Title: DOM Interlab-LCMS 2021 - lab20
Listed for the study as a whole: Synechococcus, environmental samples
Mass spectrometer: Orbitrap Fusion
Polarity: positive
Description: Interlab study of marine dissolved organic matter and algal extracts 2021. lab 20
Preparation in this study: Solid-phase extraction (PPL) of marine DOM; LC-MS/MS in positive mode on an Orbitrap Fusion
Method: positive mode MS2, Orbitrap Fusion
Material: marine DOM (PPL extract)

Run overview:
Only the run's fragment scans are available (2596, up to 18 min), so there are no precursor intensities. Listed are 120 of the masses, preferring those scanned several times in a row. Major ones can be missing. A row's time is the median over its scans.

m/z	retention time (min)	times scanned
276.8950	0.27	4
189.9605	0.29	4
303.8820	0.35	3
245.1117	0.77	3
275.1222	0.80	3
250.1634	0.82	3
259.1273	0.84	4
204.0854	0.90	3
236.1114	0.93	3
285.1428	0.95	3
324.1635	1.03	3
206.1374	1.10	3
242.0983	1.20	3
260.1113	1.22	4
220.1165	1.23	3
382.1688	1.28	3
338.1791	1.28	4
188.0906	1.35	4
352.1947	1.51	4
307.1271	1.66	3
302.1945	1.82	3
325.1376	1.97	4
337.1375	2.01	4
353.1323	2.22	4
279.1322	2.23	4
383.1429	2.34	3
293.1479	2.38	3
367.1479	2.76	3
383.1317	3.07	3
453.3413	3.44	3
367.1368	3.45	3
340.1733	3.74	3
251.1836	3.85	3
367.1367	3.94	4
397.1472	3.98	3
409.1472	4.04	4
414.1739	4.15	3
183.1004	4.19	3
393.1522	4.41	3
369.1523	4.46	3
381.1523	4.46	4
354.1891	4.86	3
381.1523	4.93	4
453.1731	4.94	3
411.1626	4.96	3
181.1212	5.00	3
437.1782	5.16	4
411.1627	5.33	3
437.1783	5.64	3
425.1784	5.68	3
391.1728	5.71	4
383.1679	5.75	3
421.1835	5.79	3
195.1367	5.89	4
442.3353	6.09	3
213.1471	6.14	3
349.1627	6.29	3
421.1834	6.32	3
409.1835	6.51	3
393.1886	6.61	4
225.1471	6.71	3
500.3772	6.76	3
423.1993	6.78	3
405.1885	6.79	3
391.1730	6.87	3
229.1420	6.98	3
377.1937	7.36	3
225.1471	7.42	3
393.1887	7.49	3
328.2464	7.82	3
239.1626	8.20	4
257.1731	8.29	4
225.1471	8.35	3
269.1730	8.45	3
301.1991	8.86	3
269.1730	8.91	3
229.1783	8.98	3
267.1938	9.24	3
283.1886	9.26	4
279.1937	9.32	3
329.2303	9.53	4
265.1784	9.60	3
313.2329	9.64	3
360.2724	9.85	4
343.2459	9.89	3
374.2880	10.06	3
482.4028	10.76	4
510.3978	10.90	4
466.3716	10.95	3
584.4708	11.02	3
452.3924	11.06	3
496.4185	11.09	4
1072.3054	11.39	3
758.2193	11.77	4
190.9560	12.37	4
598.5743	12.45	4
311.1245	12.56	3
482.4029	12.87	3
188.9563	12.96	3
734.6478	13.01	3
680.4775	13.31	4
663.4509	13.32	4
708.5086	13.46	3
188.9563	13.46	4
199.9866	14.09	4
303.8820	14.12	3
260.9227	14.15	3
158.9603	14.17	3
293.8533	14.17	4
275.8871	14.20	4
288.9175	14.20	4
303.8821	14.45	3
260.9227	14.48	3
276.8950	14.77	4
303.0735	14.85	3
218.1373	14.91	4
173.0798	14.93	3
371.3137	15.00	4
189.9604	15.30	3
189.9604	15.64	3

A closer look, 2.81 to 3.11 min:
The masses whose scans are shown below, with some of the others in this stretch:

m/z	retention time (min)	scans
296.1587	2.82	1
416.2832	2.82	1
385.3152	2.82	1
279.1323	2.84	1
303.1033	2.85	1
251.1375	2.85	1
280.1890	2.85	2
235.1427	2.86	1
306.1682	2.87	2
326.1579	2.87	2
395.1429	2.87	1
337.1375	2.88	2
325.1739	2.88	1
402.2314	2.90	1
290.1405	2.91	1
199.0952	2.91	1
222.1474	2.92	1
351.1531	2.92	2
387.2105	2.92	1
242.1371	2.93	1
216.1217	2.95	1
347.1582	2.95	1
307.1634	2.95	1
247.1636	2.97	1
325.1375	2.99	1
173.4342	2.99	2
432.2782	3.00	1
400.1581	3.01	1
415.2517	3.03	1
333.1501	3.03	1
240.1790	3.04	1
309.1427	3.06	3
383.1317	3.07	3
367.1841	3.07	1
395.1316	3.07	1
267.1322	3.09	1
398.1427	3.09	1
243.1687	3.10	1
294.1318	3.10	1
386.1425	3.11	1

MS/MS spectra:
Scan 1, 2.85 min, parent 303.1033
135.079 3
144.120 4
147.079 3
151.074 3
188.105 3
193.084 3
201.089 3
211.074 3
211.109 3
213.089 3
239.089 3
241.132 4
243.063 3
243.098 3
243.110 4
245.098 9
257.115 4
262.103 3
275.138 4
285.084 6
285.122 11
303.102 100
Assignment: Fragments with one fitting formula: 135.079 C9H11O+. No formula scored well. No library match.

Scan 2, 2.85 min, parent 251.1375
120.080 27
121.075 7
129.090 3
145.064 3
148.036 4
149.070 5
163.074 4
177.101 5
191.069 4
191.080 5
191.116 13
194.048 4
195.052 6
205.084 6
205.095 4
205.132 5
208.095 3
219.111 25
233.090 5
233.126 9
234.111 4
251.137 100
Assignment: Tentative composition C13H19N2O3+. The call may need more than this one scan. Estimated probability 0.66.
Assigned peaks:
251.137 precursor
234.111 C13H16NO3+
233.126 C13H17N2O2+
219.111 C12H15N2O2+
208.095 C11H14NO3+
205.132 C12H17N2O+
205.095 C11H13N2O2+
205.084 C12H13O3+
191.116 C11H15N2O+
191.080 C10H11N2O2+
191.069 C11H11O3+
177.101 C10H13N2O+
163.074 C10H11O2+
149.070 C8H9N2O+
145.064 C10H9O+
129.090 C7H13O2+
121.075 C7H9N2+
120.080 C8H10N+

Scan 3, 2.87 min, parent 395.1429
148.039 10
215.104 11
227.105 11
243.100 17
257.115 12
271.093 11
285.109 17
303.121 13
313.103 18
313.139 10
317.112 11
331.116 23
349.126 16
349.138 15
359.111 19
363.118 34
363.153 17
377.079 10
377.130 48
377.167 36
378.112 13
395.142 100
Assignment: Precursor loses CH2O2 to 349.138. No formula scored well. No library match.

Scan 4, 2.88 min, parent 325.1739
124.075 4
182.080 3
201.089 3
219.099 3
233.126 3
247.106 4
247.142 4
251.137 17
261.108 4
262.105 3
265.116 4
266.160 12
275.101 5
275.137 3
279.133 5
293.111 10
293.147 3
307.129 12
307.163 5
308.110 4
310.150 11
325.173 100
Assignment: Tentative composition C16H25N2O5+. Estimated probability 0.69.
Assigned peaks:
325.173 precursor
310.150 C15H22N2O5+•
307.163 C16H23N2O4+
293.147 C15H21N2O4+
275.137 C15H19N2O3+
266.160 C14H22N2O3+•
265.116 C13H17N2O4+
262.105 C14H16NO4+
251.137 C13H19N2O3+
247.142 C14H19N2O2+
247.106 C13H15N2O3+
233.126 C13H17N2O2+
219.099 C13H15O3+
201.089 C13H13O2+
182.080 C9H12NO3+
124.075 C7H10NO+

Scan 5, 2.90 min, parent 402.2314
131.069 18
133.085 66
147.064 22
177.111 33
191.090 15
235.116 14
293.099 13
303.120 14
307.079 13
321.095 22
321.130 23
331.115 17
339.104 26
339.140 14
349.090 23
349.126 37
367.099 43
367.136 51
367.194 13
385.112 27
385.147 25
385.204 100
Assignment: Precursor loses NH3 to 385.204, H2O + NH3 to 367.194. Fragments with one fitting formula: 147.064 C6H11O4+, 133.085 C6H13O3+, 131.069 C6H11O3+. Possible markers: 133.085 (polyethylene glycol unit). No formula scored well. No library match.

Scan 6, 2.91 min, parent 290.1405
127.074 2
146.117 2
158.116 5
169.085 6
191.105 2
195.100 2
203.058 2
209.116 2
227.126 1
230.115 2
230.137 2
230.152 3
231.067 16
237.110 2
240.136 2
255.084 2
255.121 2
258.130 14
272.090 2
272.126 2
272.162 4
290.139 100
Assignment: Precursor loses C3H9N to 231.067. Fragments with one fitting formula: 169.085 C9H13O3+, 158.116 C8H16NO2+, 146.117 C7H16NO2+, 127.074 C7H11O2+. No formula scored well. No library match.

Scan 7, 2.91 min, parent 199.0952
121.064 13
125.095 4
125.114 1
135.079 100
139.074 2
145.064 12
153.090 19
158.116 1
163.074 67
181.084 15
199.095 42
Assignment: Ion formula C10H15O4+; adduct and structure open. A better scan would help confirm this. Estimated probability 0.98.
Assigned peaks:
199.095 precursor
181.084 C10H13O3+
163.074 C10H11O2+
153.090 C9H13O2+
145.064 C10H9O+
135.079 C9H11O+
121.064 C8H9O+

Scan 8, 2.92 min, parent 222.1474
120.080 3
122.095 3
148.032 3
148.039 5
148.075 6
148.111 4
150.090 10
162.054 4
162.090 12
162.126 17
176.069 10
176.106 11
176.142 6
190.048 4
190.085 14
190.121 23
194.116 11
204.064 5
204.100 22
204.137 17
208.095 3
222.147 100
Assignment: Tentative composition C13H20NO2+. Estimated probability 0.89.
Assigned peaks:
222.147 precursor
204.137 C13H18NO+
194.116 C11H16NO2+
190.121 C12H16NO+
176.142 C12H18N+
176.106 C11H14NO+
162.126 C11H16N+
162.090 C10H12NO+
150.090 C9H12NO+
148.111 C10H14N+
148.075 C9H10NO+
122.095 C8H12N+
120.080 C8H10N+

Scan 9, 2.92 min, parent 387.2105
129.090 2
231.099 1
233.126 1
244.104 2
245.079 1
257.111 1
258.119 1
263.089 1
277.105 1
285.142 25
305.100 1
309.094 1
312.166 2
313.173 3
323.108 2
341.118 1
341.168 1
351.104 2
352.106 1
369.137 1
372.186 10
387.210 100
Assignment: Fragments with one fitting formula: 129.090 C7H13O2+. Tentative formulas, best first: C18H31N2O7+ 0.32. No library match.

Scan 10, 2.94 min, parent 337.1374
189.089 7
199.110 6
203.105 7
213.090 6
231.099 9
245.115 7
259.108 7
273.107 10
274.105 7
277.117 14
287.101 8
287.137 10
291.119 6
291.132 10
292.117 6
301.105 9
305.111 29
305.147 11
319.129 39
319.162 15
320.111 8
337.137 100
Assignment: Ion formula C16H21N2O6+; adduct and structure open. Estimated probability 0.95.
Assigned peaks:
337.137 precursor
320.111 C16H18NO6+
305.111 C15H17N2O5+
291.132 C15H19N2O4+
287.101 C15H15N2O4+
274.105 C15H16NO4+
245.115 C15H17O3+
231.099 C14H15O3+
213.090 C14H13O2+
203.105 C13H15O2+
199.110 C14H15O+
189.089 C12H13O2+

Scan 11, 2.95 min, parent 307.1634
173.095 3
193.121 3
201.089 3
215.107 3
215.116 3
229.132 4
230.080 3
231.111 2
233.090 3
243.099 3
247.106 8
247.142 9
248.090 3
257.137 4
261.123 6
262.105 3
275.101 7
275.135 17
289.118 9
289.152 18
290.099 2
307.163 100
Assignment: C16H23N2O4+; most likely C16H22N2O4 as [M+H]+. No structure assigned. Estimated probability 0.84.
Assigned peaks:
307.163 precursor
289.152 C16H21N2O3+
262.105 C14H16NO4+
248.090 C13H14NO4+
247.142 C14H19N2O2+
247.106 C13H15N2O3+
243.099 C15H15O3+
233.090 C12H13N2O3+
231.111 C13H15N2O2+
230.080 C13H12NO3+
229.132 C14H17N2O+
215.116 C13H15N2O+
201.089 C13H13O2+
193.121 C12H17O2+
173.095 C12H13O+

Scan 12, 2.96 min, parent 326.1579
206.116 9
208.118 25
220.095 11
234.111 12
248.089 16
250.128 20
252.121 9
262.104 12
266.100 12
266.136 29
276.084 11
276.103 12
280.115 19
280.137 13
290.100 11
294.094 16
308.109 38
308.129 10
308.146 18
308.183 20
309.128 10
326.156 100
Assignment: Ion formula C16H24NO6+; adduct and structure open.

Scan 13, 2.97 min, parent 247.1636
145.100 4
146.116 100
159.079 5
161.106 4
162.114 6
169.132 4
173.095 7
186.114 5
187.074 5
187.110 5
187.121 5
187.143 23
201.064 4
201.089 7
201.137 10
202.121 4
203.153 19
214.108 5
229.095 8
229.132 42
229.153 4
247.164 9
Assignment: C11H23N2O4+; most likely C11H22N2O4 as [M+H]+. No structure assigned. Estimated probability 0.84. Class: Carboxylic acids and derivatives.
Assigned peaks:
247.164 precursor
229.153 C11H21N2O3+
187.143 C9H19N2O2+
169.132 C9H17N2O+
161.106 C10H13N2+
146.116 C7H16NO2+

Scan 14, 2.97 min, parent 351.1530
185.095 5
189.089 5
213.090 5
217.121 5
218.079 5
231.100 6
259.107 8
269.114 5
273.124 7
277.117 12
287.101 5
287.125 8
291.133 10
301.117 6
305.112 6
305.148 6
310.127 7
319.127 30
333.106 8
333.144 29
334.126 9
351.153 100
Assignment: Ion formula C17H23N2O6+; adduct and structure open. A better scan would help confirm this. Estimated probability 0.98.
Assigned peaks:
351.153 precursor
334.126 C17H20NO6+
319.127 C16H19N2O5+
310.127 C15H20NO6+
305.148 C16H21N2O4+
287.101 C15H15N2O4+
231.100 C14H15O3+
218.079 C12H12NO3+
217.121 C14H17O2+
213.090 C14H13O2+
189.089 C12H13O2+
185.095 C13H13O+

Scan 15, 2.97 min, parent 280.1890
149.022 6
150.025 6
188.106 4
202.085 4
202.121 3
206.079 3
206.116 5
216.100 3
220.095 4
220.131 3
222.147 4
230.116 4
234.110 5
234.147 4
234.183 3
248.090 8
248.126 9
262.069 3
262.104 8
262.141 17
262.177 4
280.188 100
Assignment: Tentative composition C16H26NO3+. The call may need more than this one scan.

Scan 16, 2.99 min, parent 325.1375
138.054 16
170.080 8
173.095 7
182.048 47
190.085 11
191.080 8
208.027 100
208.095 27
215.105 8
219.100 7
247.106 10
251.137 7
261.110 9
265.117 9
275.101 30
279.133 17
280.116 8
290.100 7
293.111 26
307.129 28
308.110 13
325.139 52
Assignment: Precursor loses NH3 to 308.110, CH4O to 293.111. Fragments with one fitting formula: 170.080 C8H12NO3+, 138.054 C7H8NO2+. No formula scored well. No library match.

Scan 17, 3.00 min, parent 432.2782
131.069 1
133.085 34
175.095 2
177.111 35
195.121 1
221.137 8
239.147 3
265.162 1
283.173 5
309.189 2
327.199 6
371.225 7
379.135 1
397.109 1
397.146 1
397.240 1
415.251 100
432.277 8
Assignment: Likely Nonaethylene glycol, OCCOCCOCCOCCOCCOCCOCCOCCOCCO (C18H38O10, [M+NH4]+). Estimated probability 0.88. Class: Organooxygen compounds.
Ranked candidates for C18H38O10 [M+NH4]+:
Nonaethylene glycol, OCCOCCOCCOCCOCCOCCOCCOCCOCCO, p=0.88
something else, p=0.12
Assigned peaks:
432.277 precursor
415.251 C18H39O10+
371.225 C16H35O9+
327.199 C14H31O8+
283.173 C12H27O7+
221.137 C10H21O5+
177.111 C8H17O4+
133.085 C6H13O3+

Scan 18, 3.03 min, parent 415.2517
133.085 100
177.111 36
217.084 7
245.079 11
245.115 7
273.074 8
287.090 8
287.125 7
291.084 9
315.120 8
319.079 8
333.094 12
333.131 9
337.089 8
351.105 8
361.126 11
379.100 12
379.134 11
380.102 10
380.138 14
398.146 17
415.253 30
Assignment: Appears at about the same time as scan 17, and together they fit one molecule, C18H38O10, as [M+NH4]+ there and [M+H]+ here. [M+H]+ of C18H38O10; best candidate, uncertain: Nonaethylene glycol, OCCOCCOCCOCCOCCOCCOCCOCCOCCO. Estimated probability 0.63.
Ranked candidates for C18H38O10 [M+H]+:
Nonaethylene glycol, OCCOCCOCCOCCOCCOCCOCCOCCOCCO, p=0.63
something else, p=0.37
Assigned peaks:
415.253 precursor
217.084 C13H13O3+
177.111 C8H17O4+
133.085 C6H13O3+

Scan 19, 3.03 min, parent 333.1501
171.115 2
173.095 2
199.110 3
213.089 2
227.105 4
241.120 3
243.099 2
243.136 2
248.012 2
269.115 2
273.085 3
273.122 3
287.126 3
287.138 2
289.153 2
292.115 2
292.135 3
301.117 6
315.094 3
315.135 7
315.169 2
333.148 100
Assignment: Ion formula C13H26NaO8+; adduct and structure open. Another ion of the same compound would help confirm this.

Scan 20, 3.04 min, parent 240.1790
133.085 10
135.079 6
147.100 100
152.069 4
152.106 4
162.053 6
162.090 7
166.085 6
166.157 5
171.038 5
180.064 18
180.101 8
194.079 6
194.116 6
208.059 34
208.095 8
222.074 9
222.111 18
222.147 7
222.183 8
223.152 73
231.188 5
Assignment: [M+NH4]+ of C10H22O5; a weak lead is Tetraglyme, COCCOCCOCCOCCOC or something close to it. Estimated probability 0.66.
Ranked candidates for C10H22O5 [M+NH4]+:
Tetraglyme, COCCOCCOCCOCCOC, p=0.13
something else, p=0.87
Assigned peaks:
223.152 C10H23O5+
152.106 C9H14NO+
147.100 C7H15O3+

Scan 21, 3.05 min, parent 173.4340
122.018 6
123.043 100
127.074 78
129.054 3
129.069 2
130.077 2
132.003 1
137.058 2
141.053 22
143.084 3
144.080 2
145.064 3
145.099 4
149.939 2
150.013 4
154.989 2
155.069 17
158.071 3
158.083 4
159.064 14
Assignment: No formula scored well. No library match.

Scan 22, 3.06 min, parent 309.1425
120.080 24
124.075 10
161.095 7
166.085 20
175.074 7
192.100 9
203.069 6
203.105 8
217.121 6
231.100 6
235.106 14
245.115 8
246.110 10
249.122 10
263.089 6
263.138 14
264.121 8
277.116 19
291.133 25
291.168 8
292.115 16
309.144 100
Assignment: C15H21N2O5+; most likely C15H20N2O5 as [M+H]+. No structure assigned. Estimated probability 0.76.
Assigned peaks:
309.144 precursor
292.115 C15H18NO5+
277.116 C14H17N2O4+
264.121 C14H18NO4+
263.138 C14H19N2O3+
263.089 C14H15O5+
249.122 C13H17N2O3+
246.110 C14H16NO3+
235.106 C12H15N2O3+
231.100 C14H15O3+
217.121 C14H17O2+
203.105 C13H15O2+
203.069 C12H11O3+
192.100 C11H14NO2+
175.074 C11H11O2+
166.085 C9H12NO2+
161.095 C11H13O+
124.075 C7H10NO+
120.080 C8H10N+

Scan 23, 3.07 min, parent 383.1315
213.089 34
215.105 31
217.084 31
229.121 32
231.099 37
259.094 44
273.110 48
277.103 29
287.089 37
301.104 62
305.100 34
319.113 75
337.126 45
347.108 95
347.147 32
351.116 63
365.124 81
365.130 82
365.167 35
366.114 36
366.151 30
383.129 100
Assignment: C18H23O9+; most likely C18H22O9 as [M+H]+. No structure assigned. Estimated probability 0.84.
Assigned peaks:
383.129 precursor
337.126 C17H21O7+
305.100 C16H17O6+
301.104 C17H17O5+
287.089 C16H15O5+
273.110 C16H17O4+
259.094 C15H15O4+
231.099 C14H15O3+
229.121 C15H17O2+
217.084 C13H13O3+
215.105 C14H15O2+
213.089 C14H13O2+

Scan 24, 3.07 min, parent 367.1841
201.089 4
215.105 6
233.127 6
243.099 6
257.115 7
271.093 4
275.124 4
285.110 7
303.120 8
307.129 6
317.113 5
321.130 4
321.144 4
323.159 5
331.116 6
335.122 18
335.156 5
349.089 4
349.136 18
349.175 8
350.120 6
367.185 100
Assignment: Tentative composition C18H27N2O6+. Another ion of the same compound would help confirm this.

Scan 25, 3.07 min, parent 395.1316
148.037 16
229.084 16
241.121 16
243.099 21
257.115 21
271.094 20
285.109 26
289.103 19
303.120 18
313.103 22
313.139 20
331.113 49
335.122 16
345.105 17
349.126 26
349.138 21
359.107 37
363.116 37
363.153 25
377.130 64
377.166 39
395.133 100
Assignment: C19H23O9+; most likely C19H22O9 as [M+H]+. No structure assigned.

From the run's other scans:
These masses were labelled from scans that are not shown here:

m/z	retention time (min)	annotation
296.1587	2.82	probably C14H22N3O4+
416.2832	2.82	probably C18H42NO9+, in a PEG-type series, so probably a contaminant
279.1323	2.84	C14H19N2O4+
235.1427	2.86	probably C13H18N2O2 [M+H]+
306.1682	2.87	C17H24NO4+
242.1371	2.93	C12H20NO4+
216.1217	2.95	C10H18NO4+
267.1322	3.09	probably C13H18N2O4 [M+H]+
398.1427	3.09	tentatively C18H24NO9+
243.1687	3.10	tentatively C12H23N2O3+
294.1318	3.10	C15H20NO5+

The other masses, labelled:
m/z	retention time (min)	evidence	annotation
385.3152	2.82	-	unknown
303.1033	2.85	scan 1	unknown
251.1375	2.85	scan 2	tentatively C13H19N2O3+
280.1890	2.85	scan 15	tentatively C16H26NO3+
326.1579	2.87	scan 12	probably C16H24NO6+
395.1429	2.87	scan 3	unknown
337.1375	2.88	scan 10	C16H21N2O6+
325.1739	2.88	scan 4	tentatively C16H25N2O5+
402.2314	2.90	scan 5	unknown
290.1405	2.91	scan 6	unknown
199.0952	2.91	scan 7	probably C10H15O4+
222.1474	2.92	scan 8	tentatively C13H20NO2+
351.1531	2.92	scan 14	probably C17H23N2O6+
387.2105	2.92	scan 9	unknown
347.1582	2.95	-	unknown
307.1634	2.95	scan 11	probably C16H22N2O4 [M+H]+
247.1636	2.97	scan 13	probably C11H22N2O4 [M+H]+
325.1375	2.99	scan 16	unknown
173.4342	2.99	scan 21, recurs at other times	unknown (perhaps background, or a peak's tail)
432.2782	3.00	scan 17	likely Nonaethylene glycol, C18H38O10 [M+NH4]+, usually a lab contaminant
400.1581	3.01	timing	probably [M+NH4]+ of the molecule that gives 383.1317 (C18H22O9)
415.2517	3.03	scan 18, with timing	probably [M+H]+ of the molecule that gives 432.2782 (likely Nonaethylene glycol), usually a lab contaminant
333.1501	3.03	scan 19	probably C13H26NaO8+
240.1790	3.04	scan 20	tentatively Tetraglyme or an isomer, C10H22O5 [M+NH4]+, usually a lab contaminant
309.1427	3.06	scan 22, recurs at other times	probably C15H20N2O5 [M+H]+ (perhaps background, or a peak's tail)
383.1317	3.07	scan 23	probably C18H22O9 [M+H]+
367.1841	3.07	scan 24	tentatively C18H27N2O6+
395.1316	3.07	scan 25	probably C19H22O9 [M+H]+
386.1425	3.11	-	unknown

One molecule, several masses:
- At 3.00 min, 2 masses probably come from one molecule, likely Nonaethylene glycol (C18H38O10), usually a lab contaminant: 432.2782 [M+NH4]+ and 415.2517 [M+H]+.
- At 3.07 min, 2 masses probably come from one molecule, C18H22O9: 383.1317 [M+H]+ and 400.1581 [M+NH4]+.